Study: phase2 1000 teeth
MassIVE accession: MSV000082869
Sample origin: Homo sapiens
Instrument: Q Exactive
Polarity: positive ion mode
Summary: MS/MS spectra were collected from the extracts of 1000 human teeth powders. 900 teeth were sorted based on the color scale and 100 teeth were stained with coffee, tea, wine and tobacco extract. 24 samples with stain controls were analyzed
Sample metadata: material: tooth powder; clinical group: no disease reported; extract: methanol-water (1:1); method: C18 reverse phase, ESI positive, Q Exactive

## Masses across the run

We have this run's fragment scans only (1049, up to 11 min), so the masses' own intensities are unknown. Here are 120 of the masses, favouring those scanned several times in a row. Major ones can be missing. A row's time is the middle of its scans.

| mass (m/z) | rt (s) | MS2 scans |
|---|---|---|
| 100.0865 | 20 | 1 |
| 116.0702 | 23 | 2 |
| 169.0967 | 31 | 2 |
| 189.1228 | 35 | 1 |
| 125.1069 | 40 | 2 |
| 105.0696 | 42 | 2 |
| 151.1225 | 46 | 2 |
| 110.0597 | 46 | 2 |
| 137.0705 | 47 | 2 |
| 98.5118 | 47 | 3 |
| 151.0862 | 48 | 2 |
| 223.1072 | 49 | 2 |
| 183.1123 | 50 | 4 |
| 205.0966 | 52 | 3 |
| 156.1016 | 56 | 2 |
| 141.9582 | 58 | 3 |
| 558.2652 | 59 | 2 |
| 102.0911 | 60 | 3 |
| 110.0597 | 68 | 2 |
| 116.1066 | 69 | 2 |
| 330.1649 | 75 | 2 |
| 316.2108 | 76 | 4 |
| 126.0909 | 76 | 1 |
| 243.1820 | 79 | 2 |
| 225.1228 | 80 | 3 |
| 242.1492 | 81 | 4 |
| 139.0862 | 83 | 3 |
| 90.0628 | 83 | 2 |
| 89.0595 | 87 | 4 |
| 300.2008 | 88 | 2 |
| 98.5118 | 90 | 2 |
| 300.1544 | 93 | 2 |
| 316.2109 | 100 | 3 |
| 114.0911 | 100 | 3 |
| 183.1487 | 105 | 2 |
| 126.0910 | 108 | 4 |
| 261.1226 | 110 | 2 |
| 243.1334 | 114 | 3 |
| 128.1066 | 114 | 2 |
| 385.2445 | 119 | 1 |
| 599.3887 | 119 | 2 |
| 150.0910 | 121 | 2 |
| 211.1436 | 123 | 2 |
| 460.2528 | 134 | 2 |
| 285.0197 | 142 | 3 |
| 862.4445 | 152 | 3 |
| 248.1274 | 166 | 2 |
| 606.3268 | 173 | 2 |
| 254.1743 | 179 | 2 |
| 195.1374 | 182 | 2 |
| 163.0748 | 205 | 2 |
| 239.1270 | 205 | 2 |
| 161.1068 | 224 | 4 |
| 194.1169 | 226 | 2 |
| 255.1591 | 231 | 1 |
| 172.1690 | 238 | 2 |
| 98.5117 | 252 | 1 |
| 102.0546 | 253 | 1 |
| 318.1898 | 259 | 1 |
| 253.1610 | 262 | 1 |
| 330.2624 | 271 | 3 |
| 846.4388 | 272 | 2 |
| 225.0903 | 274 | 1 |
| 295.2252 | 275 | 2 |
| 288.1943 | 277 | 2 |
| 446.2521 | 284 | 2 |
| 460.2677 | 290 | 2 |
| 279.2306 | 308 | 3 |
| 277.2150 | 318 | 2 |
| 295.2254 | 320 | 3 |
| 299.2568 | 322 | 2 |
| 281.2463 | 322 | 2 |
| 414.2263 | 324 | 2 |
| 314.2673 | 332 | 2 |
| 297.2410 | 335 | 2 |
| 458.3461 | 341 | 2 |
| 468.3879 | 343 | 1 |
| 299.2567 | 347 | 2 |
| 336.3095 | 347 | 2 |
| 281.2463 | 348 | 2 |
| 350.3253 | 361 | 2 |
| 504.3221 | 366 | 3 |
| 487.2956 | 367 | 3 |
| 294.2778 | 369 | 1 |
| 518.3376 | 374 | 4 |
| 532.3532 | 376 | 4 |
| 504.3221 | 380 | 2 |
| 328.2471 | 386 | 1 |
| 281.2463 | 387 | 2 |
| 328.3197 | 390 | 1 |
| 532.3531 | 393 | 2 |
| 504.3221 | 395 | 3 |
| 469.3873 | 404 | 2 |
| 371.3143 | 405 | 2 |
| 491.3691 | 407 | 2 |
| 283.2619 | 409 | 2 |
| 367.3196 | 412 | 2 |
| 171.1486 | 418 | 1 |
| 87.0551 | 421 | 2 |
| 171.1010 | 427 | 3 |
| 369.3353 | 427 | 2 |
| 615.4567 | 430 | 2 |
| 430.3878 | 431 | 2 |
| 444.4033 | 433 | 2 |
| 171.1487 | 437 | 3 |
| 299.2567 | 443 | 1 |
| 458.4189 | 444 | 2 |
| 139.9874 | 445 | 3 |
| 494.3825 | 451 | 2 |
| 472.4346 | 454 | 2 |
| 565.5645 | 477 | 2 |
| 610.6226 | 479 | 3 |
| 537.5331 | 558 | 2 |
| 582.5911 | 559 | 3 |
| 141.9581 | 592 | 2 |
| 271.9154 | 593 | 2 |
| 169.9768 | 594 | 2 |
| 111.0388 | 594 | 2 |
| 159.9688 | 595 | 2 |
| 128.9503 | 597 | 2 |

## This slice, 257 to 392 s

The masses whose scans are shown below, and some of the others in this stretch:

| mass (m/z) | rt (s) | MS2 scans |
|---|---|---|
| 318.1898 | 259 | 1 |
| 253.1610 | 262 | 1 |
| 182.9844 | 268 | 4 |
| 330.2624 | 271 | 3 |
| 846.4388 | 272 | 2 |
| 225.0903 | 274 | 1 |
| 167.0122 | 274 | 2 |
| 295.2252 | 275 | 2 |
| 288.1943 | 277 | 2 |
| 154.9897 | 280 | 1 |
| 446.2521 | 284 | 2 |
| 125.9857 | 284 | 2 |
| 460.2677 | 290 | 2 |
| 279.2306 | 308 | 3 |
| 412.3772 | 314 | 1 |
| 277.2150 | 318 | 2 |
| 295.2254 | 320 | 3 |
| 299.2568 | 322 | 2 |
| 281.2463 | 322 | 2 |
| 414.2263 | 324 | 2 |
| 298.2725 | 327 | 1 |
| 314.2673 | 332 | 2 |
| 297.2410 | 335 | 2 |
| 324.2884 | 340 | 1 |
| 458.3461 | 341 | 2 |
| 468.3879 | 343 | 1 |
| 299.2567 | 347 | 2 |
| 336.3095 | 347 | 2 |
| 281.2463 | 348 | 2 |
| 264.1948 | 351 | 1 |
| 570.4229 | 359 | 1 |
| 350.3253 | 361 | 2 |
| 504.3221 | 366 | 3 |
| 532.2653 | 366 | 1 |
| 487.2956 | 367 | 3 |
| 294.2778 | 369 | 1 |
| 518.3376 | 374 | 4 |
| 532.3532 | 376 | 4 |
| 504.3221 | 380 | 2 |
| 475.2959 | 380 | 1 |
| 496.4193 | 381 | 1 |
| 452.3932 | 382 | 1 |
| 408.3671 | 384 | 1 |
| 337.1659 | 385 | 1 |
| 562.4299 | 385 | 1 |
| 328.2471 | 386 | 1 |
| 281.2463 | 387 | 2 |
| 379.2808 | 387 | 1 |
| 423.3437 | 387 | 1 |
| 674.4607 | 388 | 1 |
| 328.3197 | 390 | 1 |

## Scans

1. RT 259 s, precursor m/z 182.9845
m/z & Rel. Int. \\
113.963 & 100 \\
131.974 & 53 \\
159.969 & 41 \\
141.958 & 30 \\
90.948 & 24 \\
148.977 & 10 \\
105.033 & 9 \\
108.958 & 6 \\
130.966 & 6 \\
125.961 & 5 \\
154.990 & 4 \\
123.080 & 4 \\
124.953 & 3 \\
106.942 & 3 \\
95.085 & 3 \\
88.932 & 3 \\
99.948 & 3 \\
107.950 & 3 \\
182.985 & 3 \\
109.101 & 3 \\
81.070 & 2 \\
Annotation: Likely inorganic or metal-containing ion. (p = 0.80)

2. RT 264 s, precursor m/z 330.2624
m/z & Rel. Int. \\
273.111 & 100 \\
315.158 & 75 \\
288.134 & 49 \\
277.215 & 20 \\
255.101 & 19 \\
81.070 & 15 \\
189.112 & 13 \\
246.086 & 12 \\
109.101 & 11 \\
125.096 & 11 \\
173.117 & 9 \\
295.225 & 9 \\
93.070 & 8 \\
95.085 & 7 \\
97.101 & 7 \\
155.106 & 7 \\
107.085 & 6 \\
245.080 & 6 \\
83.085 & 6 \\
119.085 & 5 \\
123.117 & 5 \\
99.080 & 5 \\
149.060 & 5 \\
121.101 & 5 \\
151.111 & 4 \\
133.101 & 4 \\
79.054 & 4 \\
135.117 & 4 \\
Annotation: Ion C18H36NO4+, likely [M+NH4]+ of C18H32O4; structure open. Some main peaks are unassigned, so the spectrum may be mixed.

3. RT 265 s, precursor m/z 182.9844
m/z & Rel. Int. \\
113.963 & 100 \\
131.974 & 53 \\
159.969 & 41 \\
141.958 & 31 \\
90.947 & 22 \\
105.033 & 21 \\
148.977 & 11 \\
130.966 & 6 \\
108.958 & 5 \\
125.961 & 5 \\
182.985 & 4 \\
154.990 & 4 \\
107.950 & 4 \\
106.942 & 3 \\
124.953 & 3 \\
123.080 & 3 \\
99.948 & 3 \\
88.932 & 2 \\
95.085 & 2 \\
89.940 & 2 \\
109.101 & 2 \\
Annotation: Likely inorganic or metal-containing ion. (p = 0.80)

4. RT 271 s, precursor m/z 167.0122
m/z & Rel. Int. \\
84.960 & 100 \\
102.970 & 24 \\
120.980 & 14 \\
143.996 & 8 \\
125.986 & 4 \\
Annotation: Likely inorganic or metal-containing ion. (p = 0.80)

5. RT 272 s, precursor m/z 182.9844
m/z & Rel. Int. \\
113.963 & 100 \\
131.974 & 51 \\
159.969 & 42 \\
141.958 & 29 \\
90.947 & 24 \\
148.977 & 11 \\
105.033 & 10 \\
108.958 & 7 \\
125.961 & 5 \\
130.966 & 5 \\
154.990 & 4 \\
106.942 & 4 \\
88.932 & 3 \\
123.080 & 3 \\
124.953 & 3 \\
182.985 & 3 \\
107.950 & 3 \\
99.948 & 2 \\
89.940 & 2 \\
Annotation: Likely inorganic or metal-containing ion. (p = 0.80)

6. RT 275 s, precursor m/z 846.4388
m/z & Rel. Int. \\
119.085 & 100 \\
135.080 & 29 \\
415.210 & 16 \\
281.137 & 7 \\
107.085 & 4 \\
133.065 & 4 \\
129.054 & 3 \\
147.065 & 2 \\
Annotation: Ion formula probably C48H64NO12+. Another ion of the same compound would help confirm this. (p = 0.66).
Peak formulas, by exact mass:
- m/z 415.210 C24H31O6+
- m/z 281.137 C15H21O5+
- m/z 135.080 C9H11O+
- m/z 119.085 C9H11+
- m/z 107.085 C8H11+

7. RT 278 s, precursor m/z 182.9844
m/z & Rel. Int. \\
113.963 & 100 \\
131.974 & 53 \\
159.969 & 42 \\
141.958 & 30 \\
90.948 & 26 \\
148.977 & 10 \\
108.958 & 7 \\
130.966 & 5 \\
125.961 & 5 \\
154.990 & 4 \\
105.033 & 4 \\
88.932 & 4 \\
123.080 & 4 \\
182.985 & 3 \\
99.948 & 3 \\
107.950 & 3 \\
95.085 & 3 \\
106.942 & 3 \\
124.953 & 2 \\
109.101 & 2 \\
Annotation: Likely inorganic or metal-containing ion. (p = 0.80)

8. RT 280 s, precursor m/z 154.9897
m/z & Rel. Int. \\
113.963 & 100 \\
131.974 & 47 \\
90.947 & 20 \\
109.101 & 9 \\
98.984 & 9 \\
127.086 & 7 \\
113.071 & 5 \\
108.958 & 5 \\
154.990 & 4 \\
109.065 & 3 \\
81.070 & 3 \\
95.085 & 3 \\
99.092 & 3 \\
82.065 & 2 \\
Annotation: Likely inorganic or metal-containing ion. (p = 0.80)

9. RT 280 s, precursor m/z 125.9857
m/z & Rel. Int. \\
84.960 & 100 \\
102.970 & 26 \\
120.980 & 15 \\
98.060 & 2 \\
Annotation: Reads as calcium adduct ion (CaC3H4NO2+). (p = 0.65)

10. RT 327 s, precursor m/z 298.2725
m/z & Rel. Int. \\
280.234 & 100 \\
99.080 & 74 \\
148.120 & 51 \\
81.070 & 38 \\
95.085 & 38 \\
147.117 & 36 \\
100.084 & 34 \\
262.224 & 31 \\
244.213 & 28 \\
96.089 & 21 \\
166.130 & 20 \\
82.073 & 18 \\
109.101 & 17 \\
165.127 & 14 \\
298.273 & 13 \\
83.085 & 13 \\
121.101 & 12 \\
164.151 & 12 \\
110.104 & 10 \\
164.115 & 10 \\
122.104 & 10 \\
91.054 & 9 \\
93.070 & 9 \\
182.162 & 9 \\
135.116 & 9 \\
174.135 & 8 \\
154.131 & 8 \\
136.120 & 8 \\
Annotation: Ion formula probably C18H36NO2+. Some main peaks are unassigned, so the spectrum may be mixed.

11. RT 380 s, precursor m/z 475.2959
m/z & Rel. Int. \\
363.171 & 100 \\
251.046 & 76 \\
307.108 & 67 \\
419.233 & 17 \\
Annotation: [M+H]+ of C28H43O4P; best candidate, uncertain: bis(2,4-ditert-butylphenyl) hydrogen phosphate, CC(C)(C)c1ccc(OP(=O)(O)Oc2ccc(C(C)(C)C)cc2C(C)(C)C)c(C(C)(C)C)c1. (p = 0.51). Class: Organic phosphoric acids and derivatives.
Peak formulas, by exact mass:
- m/z 419.233 C24H36O4P+ (C4H8 lost)
- m/z 363.171 C20H28O4P+ (C8H16 lost)
- m/z 307.108 C16H20O4P+ (C12H24 lost)
- m/z 251.046 C12H12O4P+
Possible structures for C28H43O4P [M+H]+ (probability):
- bis(2,4-ditert-butylphenyl) hydrogen phosphate, CC(C)(C)c1ccc(OP(=O)(O)Oc2ccc(C(C)(C)C)cc2C(C)(C)C)c(C(C)(C)C)c1: 51%
- none of these: 49%

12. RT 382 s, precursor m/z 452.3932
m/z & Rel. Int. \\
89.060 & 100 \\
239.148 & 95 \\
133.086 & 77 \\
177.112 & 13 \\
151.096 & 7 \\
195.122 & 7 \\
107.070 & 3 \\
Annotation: [M+NH4]+ of C24H50O6; probably CCCCCCCCCCCCCCOCCOCCOCCOCCOCCO or a near isomer. (p = 0.75). Class: Organooxygen compounds.
Peak formulas, by exact mass:
- m/z 239.148 C10H23O6+
- m/z 195.122 C8H19O5+
- m/z 151.096 C6H15O4+

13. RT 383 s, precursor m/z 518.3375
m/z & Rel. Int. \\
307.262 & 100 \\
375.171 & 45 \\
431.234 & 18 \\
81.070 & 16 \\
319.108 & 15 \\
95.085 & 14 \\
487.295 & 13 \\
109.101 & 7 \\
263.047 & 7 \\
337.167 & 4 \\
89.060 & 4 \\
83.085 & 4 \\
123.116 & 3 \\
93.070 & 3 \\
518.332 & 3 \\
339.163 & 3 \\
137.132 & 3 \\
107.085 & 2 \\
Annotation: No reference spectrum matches. Formula candidates: C30H49NO4P+ 0.28. Losses from the precursor: CH5N to 487.295. By mass alone: 109.101 C8H13+, 95.085 C7H11+, 81.070 C6H9+.

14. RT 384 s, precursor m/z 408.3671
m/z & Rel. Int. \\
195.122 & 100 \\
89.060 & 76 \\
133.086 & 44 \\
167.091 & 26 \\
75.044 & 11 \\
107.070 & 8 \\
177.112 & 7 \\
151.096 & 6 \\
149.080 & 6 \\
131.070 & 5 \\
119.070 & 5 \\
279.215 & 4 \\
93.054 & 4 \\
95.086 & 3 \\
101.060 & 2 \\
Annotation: Tentatively 2-[2-[2-(2-tetradecoxyethoxy)ethoxy]ethoxy]ethanol, CCCCCCCCCCCCCCOCCOCCOCCOCCO or a related isomer (C22H46O5, [M+NH4]+). (p = 0.59). Class: Organooxygen compounds. This scan alone may not settle the call.
Peak formulas, by exact mass:
- m/z 195.122 C8H19O5+
- m/z 167.091 C6H15O5+
- m/z 151.096 C6H15O4+
- m/z 149.080 C6H13O4+
- m/z 131.070 C6H11O3+
- m/z 119.070 C5H11O3+
- m/z 107.070 C4H11O3+
- m/z 75.044 C3H7O2+

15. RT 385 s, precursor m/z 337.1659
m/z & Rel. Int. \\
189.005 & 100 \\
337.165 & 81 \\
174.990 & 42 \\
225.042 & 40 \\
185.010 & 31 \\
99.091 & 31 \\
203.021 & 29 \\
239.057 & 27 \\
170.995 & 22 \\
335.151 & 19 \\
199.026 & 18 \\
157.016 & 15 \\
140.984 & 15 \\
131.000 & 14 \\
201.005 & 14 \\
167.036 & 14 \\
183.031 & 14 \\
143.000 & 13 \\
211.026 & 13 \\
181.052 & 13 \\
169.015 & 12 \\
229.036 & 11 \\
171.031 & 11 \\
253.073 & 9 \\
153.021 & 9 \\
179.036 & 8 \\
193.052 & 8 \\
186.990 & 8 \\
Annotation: Likely metal adduct ion. (p = 0.88)

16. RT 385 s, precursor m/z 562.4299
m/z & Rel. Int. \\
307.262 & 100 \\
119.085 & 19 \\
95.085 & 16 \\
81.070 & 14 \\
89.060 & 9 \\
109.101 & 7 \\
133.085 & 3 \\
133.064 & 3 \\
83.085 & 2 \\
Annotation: Tentatively CCCCCC=CCC=CCCCCCCCC(=O)OCCOCCOCCOCCOCCOCCO or a related isomer (C30H56O8, [M+NH4]+). (p = 0.64). Class: Fatty Acyls.
Peak formulas, by exact mass:
- m/z 307.262 C20H35O2+
- m/z 119.085 C9H11+
- m/z 109.101 C8H13+
- m/z 95.085 C7H11+
- m/z 81.070 C6H9+

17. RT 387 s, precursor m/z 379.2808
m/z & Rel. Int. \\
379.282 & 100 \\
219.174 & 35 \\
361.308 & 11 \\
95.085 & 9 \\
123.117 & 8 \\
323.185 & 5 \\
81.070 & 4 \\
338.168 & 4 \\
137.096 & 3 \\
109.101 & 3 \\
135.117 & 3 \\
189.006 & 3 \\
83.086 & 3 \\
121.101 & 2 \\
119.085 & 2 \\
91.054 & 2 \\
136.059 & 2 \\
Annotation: Ion formula probably C23H39O4+. (p = 0.69).
Peak formulas, by exact mass:
- m/z 379.282 precursor
- m/z 219.174 C15H23O+ (C8H16O3 lost)
- m/z 137.096 C9H13O+
- m/z 135.117 C10H15+
- m/z 123.117 C9H15+
- m/z 121.101 C9H13+
- m/z 119.085 C9H11+
- m/z 109.101 C8H13+
- m/z 95.085 C7H11+
- m/z 91.054 C7H7+
- m/z 83.086 C6H11+
- m/z 81.070 C6H9+

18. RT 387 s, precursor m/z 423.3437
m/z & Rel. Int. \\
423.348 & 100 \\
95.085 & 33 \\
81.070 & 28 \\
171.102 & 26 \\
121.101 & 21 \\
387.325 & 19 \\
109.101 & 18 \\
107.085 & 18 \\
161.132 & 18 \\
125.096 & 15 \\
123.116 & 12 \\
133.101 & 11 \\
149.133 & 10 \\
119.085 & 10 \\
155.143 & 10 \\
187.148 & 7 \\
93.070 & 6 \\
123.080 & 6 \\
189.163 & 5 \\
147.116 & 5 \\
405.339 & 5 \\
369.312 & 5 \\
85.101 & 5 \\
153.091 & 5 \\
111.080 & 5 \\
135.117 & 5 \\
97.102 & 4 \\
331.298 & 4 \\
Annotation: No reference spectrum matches. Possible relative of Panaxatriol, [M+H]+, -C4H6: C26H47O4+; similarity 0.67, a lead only. Formula candidates: C26H47O4+ 0.52. If C26H47O4+: peaks explained: 387.325 C26H43O2+, 331.298 C23H39O+, 189.163 C14H21+, 187.148 C14H19+, 171.102 C9H15O3+, 161.132 C12H17+, 155.143 C10H19O+, 153.091 C9H13O2+, 149.133 C11H17+, 147.116 C11H15+, 135.117 C10H15+, 133.101 C10H13+, 125.096 C8H13O+, 123.116 C9H15+, 123.080 C8H11O+, 121.101 C9H13+, 119.085 C9H11+, 111.080 C7H11O+, 109.101 C8H13+, 107.085 C8H11+, 97.102 C7H13+, 95.085 C7H11+, 93.070 C7H9+, 85.101 C6H13+, 81.070 C6H9+. Losses from the precursor: 3 H2O to 369.312.

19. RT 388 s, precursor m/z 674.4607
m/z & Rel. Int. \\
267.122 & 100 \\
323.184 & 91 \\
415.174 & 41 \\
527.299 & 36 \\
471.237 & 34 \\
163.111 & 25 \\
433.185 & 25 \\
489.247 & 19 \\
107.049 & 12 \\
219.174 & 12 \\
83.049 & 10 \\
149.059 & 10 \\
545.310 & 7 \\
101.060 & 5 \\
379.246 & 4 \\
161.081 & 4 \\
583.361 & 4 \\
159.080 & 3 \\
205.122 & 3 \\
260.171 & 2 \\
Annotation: [M+NH4]+ of C39H60O8, probably CC(C)(C)c1cc(CCC(=O)OCC(CO)(CO)COC(=O)CCc2cc(C(C)(C)C)c(O)c(C(C)(C)C)c2)cc(C(C)(C)C)c1O. (p = 0.77). Class: Benzene and substituted derivatives.
Peak formulas, by exact mass:
- m/z 545.310 C31H45O8+ (C8H19N lost)
- m/z 489.247 C27H37O8+ (C12H27N lost)
- m/z 433.185 C23H29O8+
- m/z 379.246 C22H35O5+
- m/z 323.184 C18H27O5+
- m/z 267.122 C14H19O5+
- m/z 219.174 C15H23O+ from *Cc1cc(C(C)(C)C)c(O)c(C(C)(C)C)c1
- m/z 163.111 C11H15O+
- m/z 161.081 C7H13O4+
- m/z 149.059 C9H9O2+
- m/z 107.049 C7H7O+ hydroxybenzyl
- m/z 101.060 C5H9O2+
- m/z 83.049 C5H7O+
Possible structures for C39H60O8 [M+NH4]+ (probability):
- CC(C)(C)c1cc(CCC(=O)OCC(CO)(CO)COC(=O)CCc2cc(C(C)(C)C)c(O)c(C(C)(C)C)c2)cc(C(C)(C)C)c1O: 77%
- none of these: 23%

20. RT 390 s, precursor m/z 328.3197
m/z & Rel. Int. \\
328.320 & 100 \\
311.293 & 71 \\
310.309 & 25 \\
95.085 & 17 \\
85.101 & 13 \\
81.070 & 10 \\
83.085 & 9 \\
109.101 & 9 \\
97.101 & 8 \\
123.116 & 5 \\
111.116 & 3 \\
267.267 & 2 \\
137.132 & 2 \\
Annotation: [M+H]+ of C20H41NO2; probably NAE 18:0, CCCCCCCCCCCCCCCCCC(=O)NCCO or a near isomer. (p = 0.82). Class: Organonitrogen compounds.
Peak formulas, by exact mass:
- m/z 328.320 precursor
- m/z 311.293 C20H39O2+ (NH3 lost)
- m/z 310.309 C20H40NO+ (H2O lost)
- m/z 123.116 C9H15+
- m/z 111.116 C8H15+
- m/z 109.101 C8H13+
- m/z 97.101 C7H13+
- m/z 95.085 C7H11+
- m/z 85.101 C6H13+
- m/z 83.085 C6H11+
- m/z 81.070 C6H9+

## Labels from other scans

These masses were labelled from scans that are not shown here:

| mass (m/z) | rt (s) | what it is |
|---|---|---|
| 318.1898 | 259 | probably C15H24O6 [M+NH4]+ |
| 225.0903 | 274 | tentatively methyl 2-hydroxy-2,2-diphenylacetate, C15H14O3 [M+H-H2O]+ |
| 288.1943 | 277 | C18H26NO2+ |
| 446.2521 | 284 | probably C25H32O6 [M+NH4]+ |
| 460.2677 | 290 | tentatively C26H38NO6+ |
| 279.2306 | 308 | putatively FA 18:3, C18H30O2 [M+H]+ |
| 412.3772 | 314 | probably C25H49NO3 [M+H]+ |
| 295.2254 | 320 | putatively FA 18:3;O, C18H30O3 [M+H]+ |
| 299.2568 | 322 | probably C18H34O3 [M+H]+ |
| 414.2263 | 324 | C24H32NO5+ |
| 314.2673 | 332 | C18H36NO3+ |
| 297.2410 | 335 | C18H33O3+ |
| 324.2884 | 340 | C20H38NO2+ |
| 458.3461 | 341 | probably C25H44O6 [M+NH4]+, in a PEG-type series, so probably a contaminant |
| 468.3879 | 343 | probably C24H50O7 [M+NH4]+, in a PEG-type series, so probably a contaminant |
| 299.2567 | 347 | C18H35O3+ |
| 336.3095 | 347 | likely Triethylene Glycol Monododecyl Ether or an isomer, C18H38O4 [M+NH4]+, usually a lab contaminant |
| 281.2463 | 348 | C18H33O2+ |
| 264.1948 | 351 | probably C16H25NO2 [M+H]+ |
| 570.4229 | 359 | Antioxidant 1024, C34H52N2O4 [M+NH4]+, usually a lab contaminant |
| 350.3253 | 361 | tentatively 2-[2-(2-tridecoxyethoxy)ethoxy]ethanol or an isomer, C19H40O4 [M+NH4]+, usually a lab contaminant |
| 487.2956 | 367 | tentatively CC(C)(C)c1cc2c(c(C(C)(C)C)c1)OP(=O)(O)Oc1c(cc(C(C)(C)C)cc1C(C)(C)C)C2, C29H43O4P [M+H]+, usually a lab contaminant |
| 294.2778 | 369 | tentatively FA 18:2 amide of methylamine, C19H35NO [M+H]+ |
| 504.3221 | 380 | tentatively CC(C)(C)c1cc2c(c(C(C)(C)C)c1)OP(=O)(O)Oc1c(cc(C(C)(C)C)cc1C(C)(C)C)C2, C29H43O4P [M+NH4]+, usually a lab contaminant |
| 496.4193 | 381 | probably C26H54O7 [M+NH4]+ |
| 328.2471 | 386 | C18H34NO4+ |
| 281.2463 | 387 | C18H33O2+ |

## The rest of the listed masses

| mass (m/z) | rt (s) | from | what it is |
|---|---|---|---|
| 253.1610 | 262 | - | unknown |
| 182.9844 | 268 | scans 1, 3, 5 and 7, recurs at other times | probably an inorganic or metal-containing ion (perhaps background, or a peak's tail) |
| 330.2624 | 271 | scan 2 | probably C18H32O4 [M+NH4]+ (the spectrum may be mixed) |
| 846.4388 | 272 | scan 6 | tentatively C48H64NO12+ |
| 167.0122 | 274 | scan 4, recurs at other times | probably an inorganic or metal-containing ion (perhaps background, or a peak's tail) |
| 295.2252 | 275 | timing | probably [M+H-H2O]+ of the molecule that gives 330.2624 (C18H32O4) |
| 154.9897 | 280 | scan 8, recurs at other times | probably an inorganic or metal-containing ion (perhaps background, or a peak's tail) |
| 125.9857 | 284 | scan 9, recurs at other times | probably a calcium adduct ion (perhaps background, or a peak's tail) |
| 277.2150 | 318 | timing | probably [M+H-H2O]+ of the molecule that gives 295.2254 (putatively FA 18:3;O) |
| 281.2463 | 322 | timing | probably [M+H-H2O]+ of the molecule that gives 299.2568 (C18H34O3) |
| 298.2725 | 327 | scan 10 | tentatively C18H36NO2+ (the spectrum may be mixed) |
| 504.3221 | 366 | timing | probably [M+NH4]+ of the molecule that gives 487.2956 (C29H43O4P), usually a lab contaminant |
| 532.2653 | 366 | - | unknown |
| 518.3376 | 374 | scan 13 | unknown |
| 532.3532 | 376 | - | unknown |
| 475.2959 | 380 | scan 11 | tentatively bis(2,4-ditert-butylphenyl) hydrogen phosphate, C28H43O4P [M+H]+, usually a lab contaminant |
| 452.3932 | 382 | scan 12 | likely CCCCCCCCCCCCCCOCCOCCOCCOCCOCCO or an isomer, C24H50O6 [M+NH4]+, usually a lab contaminant |
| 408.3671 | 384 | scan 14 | tentatively 2-[2-[2-(2-tetradecoxyethoxy)ethoxy]ethoxy]ethanol or an isomer, C22H46O5 [M+NH4]+, usually a lab contaminant |
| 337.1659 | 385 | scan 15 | probably a metal adduct ion |
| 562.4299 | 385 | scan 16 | tentatively CCCCCC=CCC=CCCCCCCCC(=O)OCCOCCOCCOCCOCCOCCO or an isomer, C30H56O8 [M+NH4]+, usually a lab contaminant |
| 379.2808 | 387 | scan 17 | tentatively C23H39O4+ |
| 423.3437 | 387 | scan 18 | unknown |
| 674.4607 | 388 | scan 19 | likely CC(C)(C)c1cc(CCC(=O)OCC(CO)(CO)COC(=O)CCc2cc(C(C)(C)C)c(O)c(C(C)(C)C)c2)cc(C(C)(C)C)c1O, C39H60O8 [M+NH4]+, usually a lab contaminant |
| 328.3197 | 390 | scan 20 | likely NAE 18:0 or an isomer, C20H41NO2 [M+H]+ |

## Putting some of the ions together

- At 271 s, 2 masses probably come from one molecule, C18H32O4: 330.2624 [M+NH4]+ and 295.2252 [M+H-H2O]+.
- At 320 s, 2 masses probably come from one molecule, putatively FA 18:3;O (C18H30O3): 295.2254 [M+H]+ and 277.2150 [M+H-H2O]+.
- At 322 s, 2 masses probably come from one molecule, C18H34O3: 299.2568 [M+H]+ and 281.2463 [M+H-H2O]+.
- At 367 s, 2 masses probably come from one molecule, tentatively CC(C)(C)c1cc2c(c(C(C)(C)C)c1)OP(=O)(O)Oc1c(cc(C(C)(C)C)cc1C(C)(C)C)C2 (C29H43O4P), usually a lab contaminant: 487.2956 [M+H]+ and 504.3221 [M+NH4]+.